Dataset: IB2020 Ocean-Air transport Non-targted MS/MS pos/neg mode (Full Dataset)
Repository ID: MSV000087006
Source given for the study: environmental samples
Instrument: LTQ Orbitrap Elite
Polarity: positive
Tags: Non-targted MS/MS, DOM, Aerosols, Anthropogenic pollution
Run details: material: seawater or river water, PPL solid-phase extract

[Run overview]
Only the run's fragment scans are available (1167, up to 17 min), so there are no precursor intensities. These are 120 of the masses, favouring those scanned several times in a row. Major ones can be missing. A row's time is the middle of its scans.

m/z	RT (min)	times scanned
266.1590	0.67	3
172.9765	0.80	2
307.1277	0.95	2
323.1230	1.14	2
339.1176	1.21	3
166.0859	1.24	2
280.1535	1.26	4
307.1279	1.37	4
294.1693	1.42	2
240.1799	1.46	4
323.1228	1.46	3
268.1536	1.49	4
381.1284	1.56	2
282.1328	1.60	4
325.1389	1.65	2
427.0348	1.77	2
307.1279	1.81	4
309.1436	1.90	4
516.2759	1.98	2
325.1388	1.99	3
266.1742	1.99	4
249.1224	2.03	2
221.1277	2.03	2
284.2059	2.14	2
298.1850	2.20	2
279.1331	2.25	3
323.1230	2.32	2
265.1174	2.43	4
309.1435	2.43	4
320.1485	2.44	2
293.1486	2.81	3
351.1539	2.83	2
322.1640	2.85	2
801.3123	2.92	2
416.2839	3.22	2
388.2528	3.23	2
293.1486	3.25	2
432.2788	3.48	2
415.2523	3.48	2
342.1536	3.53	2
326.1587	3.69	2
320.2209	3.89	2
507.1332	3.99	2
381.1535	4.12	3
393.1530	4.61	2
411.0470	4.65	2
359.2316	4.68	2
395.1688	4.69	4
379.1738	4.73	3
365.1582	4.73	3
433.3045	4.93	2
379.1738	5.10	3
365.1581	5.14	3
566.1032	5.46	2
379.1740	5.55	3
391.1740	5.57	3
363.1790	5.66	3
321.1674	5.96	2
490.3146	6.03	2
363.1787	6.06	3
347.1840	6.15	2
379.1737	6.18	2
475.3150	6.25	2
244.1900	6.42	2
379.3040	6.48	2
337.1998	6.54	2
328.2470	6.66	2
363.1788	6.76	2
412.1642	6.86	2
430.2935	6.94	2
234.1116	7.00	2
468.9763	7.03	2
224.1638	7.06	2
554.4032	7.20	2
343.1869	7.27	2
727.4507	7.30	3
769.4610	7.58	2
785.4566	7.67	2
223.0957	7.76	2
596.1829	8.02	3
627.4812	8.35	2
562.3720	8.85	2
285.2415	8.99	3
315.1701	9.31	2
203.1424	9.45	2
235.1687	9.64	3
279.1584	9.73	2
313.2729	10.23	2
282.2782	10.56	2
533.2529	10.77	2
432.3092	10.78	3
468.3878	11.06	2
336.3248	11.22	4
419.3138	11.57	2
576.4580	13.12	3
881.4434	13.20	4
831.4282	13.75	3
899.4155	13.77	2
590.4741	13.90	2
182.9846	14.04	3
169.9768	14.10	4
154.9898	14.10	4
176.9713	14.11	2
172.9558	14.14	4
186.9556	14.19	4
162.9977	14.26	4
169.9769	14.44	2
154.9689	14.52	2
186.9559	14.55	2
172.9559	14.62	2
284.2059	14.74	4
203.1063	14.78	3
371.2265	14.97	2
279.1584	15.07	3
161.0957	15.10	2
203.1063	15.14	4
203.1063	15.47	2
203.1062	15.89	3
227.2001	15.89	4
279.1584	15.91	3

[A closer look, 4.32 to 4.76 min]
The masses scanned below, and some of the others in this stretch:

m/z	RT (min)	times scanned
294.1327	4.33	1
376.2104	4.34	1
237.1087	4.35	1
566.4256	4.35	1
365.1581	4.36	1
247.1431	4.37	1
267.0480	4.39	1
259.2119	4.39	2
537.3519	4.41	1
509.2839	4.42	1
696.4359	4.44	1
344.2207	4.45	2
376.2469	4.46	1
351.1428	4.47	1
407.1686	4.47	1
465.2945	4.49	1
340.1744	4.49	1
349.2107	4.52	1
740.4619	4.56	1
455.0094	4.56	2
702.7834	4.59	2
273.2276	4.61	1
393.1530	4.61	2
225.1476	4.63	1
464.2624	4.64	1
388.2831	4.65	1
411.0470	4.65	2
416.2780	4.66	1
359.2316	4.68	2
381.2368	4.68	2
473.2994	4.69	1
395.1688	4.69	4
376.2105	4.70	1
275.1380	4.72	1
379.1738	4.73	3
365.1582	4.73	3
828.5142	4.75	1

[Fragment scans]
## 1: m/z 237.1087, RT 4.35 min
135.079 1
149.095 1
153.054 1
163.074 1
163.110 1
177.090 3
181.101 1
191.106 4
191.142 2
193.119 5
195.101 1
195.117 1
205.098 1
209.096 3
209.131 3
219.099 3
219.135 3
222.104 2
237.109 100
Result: Best ion formula, uncertain: C11H18NaO4+.

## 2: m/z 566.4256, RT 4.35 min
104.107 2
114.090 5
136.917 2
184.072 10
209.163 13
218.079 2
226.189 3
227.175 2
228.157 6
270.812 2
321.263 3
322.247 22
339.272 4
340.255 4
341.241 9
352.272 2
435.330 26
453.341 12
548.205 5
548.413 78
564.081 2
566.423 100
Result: Ion C30H56N5O5+, likely [M+H]+ of C30H55N5O5; structure open.
Possible structures for C30H55N5O5 [M+H]+ (probability): O=C1CCCCCNC(=O)CCCCCNC(=O)CCCCCNC(=O)CCCCCNC(=O)CCCCCN1 45%; none of these 55%
Annotated peaks: 566.423 = precursor; 548.413 = C30H54N5O4+; 453.341 = C24H45N4O4+; 435.330 = C24H43N4O3+; 341.241 = C18H33N2O4+; 339.272 = C18H35N4O2+; 322.247 = C18H32N3O2+; 228.157 = C12H22NO3+; 209.163 = C12H21N2O+; 114.090 = C6H12NO+

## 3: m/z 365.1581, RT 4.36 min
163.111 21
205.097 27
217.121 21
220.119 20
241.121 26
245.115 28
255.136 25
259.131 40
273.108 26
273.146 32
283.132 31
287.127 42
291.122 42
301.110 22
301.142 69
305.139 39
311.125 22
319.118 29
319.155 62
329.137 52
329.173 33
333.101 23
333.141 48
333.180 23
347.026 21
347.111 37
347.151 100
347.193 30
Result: Precursor loses 2 H2O to 329.137, 3 H2O to 311.125, CH2O2 + H2O to 301.142. Small ions: 163.111 C11H15O+. Formula: undetermined. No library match.

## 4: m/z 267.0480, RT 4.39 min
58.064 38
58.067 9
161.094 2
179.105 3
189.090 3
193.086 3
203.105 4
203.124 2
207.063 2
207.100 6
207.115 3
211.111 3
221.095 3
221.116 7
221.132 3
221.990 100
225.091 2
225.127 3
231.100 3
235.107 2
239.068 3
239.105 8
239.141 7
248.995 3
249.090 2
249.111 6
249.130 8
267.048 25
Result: [M+H]+ of C12H15BrN2; best candidate, uncertain: 5-Bromo-DMT, CN(C)CCc1c[nH]c2ccc(Br)cc12.
Possible structures for C12H15BrN2 [M+H]+ (probability): 5-Bromo-DMT, CN(C)CCc1c[nH]c2ccc(Br)cc12 51%; 2-(6-bromo-1H-indol-3-yl)-N,N-dimethylethanamine, CN(C)CCc1c[nH]c2cc(Br)ccc12 10%; none of these 39%
Annotated peaks: 267.048 = precursor; 221.990 = C10H9BrN+; 58.064 = C3H8N+

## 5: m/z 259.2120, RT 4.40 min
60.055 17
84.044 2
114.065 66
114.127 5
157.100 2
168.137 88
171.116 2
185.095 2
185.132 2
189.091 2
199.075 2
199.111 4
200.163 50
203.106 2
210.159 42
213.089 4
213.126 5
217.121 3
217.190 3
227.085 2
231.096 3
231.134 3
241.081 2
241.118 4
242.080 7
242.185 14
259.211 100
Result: Ion C12H27N4O2+, likely [M+H]+ of C12H26N4O2; structure open.
Annotated peaks: 259.211 = precursor; 242.185 = C12H24N3O2+; 210.159 = C11H20N3O+; 200.163 = C11H22NO2+; 168.137 = C10H18NO+; 114.127 = C7H16N+; 114.065 = C4H8N3O+

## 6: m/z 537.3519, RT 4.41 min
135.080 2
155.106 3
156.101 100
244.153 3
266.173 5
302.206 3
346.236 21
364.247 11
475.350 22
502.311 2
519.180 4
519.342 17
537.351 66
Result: Best ion formula, uncertain: C29H49N2O7+.
Annotated peaks: 537.351 = precursor; 475.350 = C28H47N2O4+; 346.236 = C21H32NO3+; 266.173 = C15H24NO3+; 156.101 = C8H14NO2+

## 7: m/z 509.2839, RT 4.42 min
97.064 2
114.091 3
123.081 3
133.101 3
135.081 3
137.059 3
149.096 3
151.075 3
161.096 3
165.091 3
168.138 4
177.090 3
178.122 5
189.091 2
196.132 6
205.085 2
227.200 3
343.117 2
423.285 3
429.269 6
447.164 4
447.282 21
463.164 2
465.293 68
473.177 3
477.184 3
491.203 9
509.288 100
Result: Precursor loses CO2 to 465.293. Small ions: 114.091 C6H12NO+. Formula: undetermined. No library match.

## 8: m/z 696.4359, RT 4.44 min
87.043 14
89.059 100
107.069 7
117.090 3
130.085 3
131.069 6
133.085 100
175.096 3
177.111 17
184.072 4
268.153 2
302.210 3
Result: Likely HO-PEG15-OH, OCCOCCOCCOCCOCCOCCOCCOCCOCCOCCOCCOCCOCCOCCOCCO (C30H62O16, [M+NH4]+).
Possible structures for C30H62O16 [M+NH4]+ (probability): HO-PEG15-OH, OCCOCCOCCOCCOCCOCCOCCOCCOCCOCCOCCOCCOCCOCCOCCO 89%; none of these 11%
Annotated peaks: 177.111 = C8H17O4+ from *CCOCCOCCOCCO; 133.085 = C6H13O3+ from *CCOCCOCCO; 131.069 = C6H11O3+; 107.069 = C4H11O3+ from *OCCOCCO; 89.059 = C4H9O2+ from *CCOCCO; 87.043 = C4H7O2+

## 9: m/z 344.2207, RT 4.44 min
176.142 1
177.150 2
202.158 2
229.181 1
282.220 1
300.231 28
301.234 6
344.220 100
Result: Ion formula C21H30NO3+; adduct and structure open.
Annotated peaks: 344.220 = precursor; 300.231 = C20H30NO+; 202.158 = C14H20N+

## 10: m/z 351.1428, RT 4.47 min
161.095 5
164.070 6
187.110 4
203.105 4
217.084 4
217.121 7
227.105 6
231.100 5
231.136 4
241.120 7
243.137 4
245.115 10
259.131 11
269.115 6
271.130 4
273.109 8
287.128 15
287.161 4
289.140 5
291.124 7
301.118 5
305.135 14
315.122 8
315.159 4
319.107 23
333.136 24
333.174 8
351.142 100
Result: Ion formula C18H23O7+; adduct and structure open. This scan alone may not settle the call.

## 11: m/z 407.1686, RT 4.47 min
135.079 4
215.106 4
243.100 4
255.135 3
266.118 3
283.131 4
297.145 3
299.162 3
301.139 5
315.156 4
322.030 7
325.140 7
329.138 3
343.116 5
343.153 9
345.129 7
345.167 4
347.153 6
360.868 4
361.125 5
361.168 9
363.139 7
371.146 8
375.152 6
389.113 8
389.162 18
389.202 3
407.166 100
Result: Ion C21H27O8+, likely [M+H]+ of C21H26O8; structure open.

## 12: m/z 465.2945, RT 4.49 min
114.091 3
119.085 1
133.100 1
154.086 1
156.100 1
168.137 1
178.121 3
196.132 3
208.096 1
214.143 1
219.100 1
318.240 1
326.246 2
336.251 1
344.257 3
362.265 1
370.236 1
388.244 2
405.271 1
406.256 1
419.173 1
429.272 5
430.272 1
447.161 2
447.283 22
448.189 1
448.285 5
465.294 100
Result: Ion formula C25H41N2O6+; adduct and structure open. This scan alone may not settle the call.
Annotated peaks: 465.294 = precursor; 447.283 = C25H39N2O5+; 429.272 = C25H37N2O4+; 406.256 = C23H36NO5+; 405.271 = C23H37N2O4+; 370.236 = C23H32NO3+; 344.257 = C22H34NO2+; 326.246 = C22H32NO+; 318.240 = C20H32NO2+; 214.143 = C11H20NO3+; 208.096 = C11H14NO3+; 196.132 = C11H18NO2+; 178.121 = C11H16NO+; 168.137 = C10H18NO+; 133.100 = C10H13+; 114.091 = C6H12NO+

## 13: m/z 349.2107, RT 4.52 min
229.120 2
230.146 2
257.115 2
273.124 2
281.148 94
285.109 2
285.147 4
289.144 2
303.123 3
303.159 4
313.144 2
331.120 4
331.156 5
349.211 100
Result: Ion formula C19H29N2O4+; adduct and structure open. This scan alone may not settle the call.
Annotated peaks: 349.211 = precursor; 281.148 = C14H21N2O4+

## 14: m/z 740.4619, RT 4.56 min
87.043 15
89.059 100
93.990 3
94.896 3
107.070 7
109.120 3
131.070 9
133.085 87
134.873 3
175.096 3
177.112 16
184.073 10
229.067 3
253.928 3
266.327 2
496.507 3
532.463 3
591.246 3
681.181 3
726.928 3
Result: Likely HO-PEG16-OH, OCCOCCOCCOCCOCCOCCOCCOCCOCCOCCOCCOCCOCCOCCOCCOCCO (C32H66O17, [M+NH4]+). Likely class: Organooxygen compounds.
Possible structures for C32H66O17 [M+NH4]+ (probability): HO-PEG16-OH, OCCOCCOCCOCCOCCOCCOCCOCCOCCOCCOCCOCCOCCOCCOCCOCCO 82%; none of these 18%
Annotated peaks: 177.112 = C8H17O4+ from *CCOCCOCCOCCO; 133.085 = C6H13O3+ from *CCOCCOCCO; 131.070 = C6H11O3+; 107.070 = C4H11O3+ from *OCCOCCO; 89.059 = C4H9O2+ from *CCOCCO; 87.043 = C4H7O2+

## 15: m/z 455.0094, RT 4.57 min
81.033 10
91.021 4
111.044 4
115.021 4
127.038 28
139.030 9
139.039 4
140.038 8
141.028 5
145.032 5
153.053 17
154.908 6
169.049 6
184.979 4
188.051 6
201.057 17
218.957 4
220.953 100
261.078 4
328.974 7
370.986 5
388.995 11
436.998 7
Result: Small ions: 169.049 C9H5N4+, 153.053 C8H9O3+, 127.038 C6H7O3+, 81.033 C5H5O+. Formula: undetermined. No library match.

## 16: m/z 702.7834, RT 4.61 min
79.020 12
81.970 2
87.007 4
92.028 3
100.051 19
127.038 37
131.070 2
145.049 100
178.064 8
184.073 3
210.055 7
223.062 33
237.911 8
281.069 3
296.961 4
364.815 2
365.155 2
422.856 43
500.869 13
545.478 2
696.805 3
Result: Small ions: 145.049 C6H9O4+, 127.038 C6H7O3+. Formula: undetermined. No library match.

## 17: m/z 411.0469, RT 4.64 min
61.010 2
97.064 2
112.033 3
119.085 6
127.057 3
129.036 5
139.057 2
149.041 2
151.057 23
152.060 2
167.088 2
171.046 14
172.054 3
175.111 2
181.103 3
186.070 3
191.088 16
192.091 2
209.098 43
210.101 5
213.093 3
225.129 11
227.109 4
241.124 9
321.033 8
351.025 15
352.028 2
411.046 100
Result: Precursor loses C2H4O2 to 351.025. Tentative formulas, best first: C16H20BrN4O2S+, score 0.75. The first would be C16H19BrN4O2S as [M+H]+. Assuming C16H20BrN4O2S+: peaks explained: 351.025 C14H16BrN4S+, 321.033 C13H14BrN4O+, 227.109 C12H19O2S+, 213.093 C11H17O2S+, 209.098 C12H17OS+, 191.088 C12H15S+, 181.103 C11H17S+, 175.111 C12H15O+, 171.046 C8H11O2S+, 167.088 C10H15S+, 151.057 C9H11S+, 149.041 C9H9S+, 139.057 C8H11S+, 129.036 C6H9OS+, 127.057 C7H11S+, 119.085 C9H11+, 97.064 C6H9O+, 61.010 C2H5S+. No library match.

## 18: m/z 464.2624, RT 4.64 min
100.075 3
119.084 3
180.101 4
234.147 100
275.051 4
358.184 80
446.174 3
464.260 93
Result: Best ion formula, uncertain: C25H38NO7+.
Annotated peaks: 464.260 = precursor; 358.184 = C17H28NO7+; 234.147 = C14H20NO2+; 180.101 = C10H14NO2+

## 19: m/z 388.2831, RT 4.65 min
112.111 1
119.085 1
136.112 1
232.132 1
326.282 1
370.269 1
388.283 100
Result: Ion formula C24H38NO3+; adduct and structure open.
Annotated peaks: 388.283 = precursor; 326.282 = C23H36N+; 232.132 = C14H18NO2+; 119.085 = C9H11+; 112.111 = C7H14N+

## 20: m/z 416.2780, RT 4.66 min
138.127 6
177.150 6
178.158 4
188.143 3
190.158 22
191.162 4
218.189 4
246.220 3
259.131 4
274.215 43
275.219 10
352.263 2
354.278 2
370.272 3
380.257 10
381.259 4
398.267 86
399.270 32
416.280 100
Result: Precursor loses H2O to 398.267. Small ions: 138.127 C9H16N+. Formula: undetermined. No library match.

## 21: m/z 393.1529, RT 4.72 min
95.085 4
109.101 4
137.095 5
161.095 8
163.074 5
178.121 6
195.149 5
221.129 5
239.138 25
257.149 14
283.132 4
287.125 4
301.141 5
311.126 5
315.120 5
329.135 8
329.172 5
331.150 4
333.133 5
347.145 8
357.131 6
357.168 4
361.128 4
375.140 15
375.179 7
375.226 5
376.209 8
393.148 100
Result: Precursor loses H2O to 375.140, 2 H2O to 357.131, CH2O2 to 347.145, CH2O2 + H2O to 329.135. Small ions: 137.095 C9H13O+, 109.101 C8H13+, 95.085 C7H11+. Formula: undetermined. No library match.

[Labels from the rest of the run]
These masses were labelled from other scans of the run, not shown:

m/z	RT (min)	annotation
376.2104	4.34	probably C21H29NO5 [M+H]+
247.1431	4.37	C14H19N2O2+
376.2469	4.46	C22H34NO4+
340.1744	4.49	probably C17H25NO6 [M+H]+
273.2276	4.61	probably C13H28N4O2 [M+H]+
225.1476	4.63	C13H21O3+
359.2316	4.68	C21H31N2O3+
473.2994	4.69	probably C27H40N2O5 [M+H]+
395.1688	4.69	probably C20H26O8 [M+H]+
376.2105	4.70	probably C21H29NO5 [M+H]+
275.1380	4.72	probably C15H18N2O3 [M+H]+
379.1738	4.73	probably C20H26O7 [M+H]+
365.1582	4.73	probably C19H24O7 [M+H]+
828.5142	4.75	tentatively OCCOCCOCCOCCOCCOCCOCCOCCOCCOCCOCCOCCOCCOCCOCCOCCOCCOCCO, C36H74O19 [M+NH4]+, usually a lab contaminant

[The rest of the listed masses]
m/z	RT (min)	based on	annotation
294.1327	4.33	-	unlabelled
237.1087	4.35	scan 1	tentatively C11H18NaO4+
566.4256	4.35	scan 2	probably C30H55N5O5 [M+H]+
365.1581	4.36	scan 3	unlabelled
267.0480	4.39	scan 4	tentatively 5-Bromo-DMT, C12H15BrN2 [M+H]+
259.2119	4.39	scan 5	probably C12H26N4O2 [M+H]+
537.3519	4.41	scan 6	tentatively C29H49N2O7+
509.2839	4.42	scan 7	unlabelled
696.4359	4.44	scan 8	likely HO-PEG15-OH, C30H62O16 [M+NH4]+, usually a lab contaminant
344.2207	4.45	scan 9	C21H30NO3+
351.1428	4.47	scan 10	probably C18H23O7+
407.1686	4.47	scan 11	probably C21H26O8 [M+H]+
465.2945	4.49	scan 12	probably C25H41N2O6+
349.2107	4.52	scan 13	probably C19H29N2O4+
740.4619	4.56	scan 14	likely HO-PEG16-OH, C32H66O17 [M+NH4]+, usually a lab contaminant
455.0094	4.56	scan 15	unlabelled
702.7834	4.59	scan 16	unlabelled
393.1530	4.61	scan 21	unlabelled
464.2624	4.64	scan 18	tentatively C25H38NO7+
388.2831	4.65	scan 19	C24H38NO3+
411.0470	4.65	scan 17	unlabelled
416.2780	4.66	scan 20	unlabelled
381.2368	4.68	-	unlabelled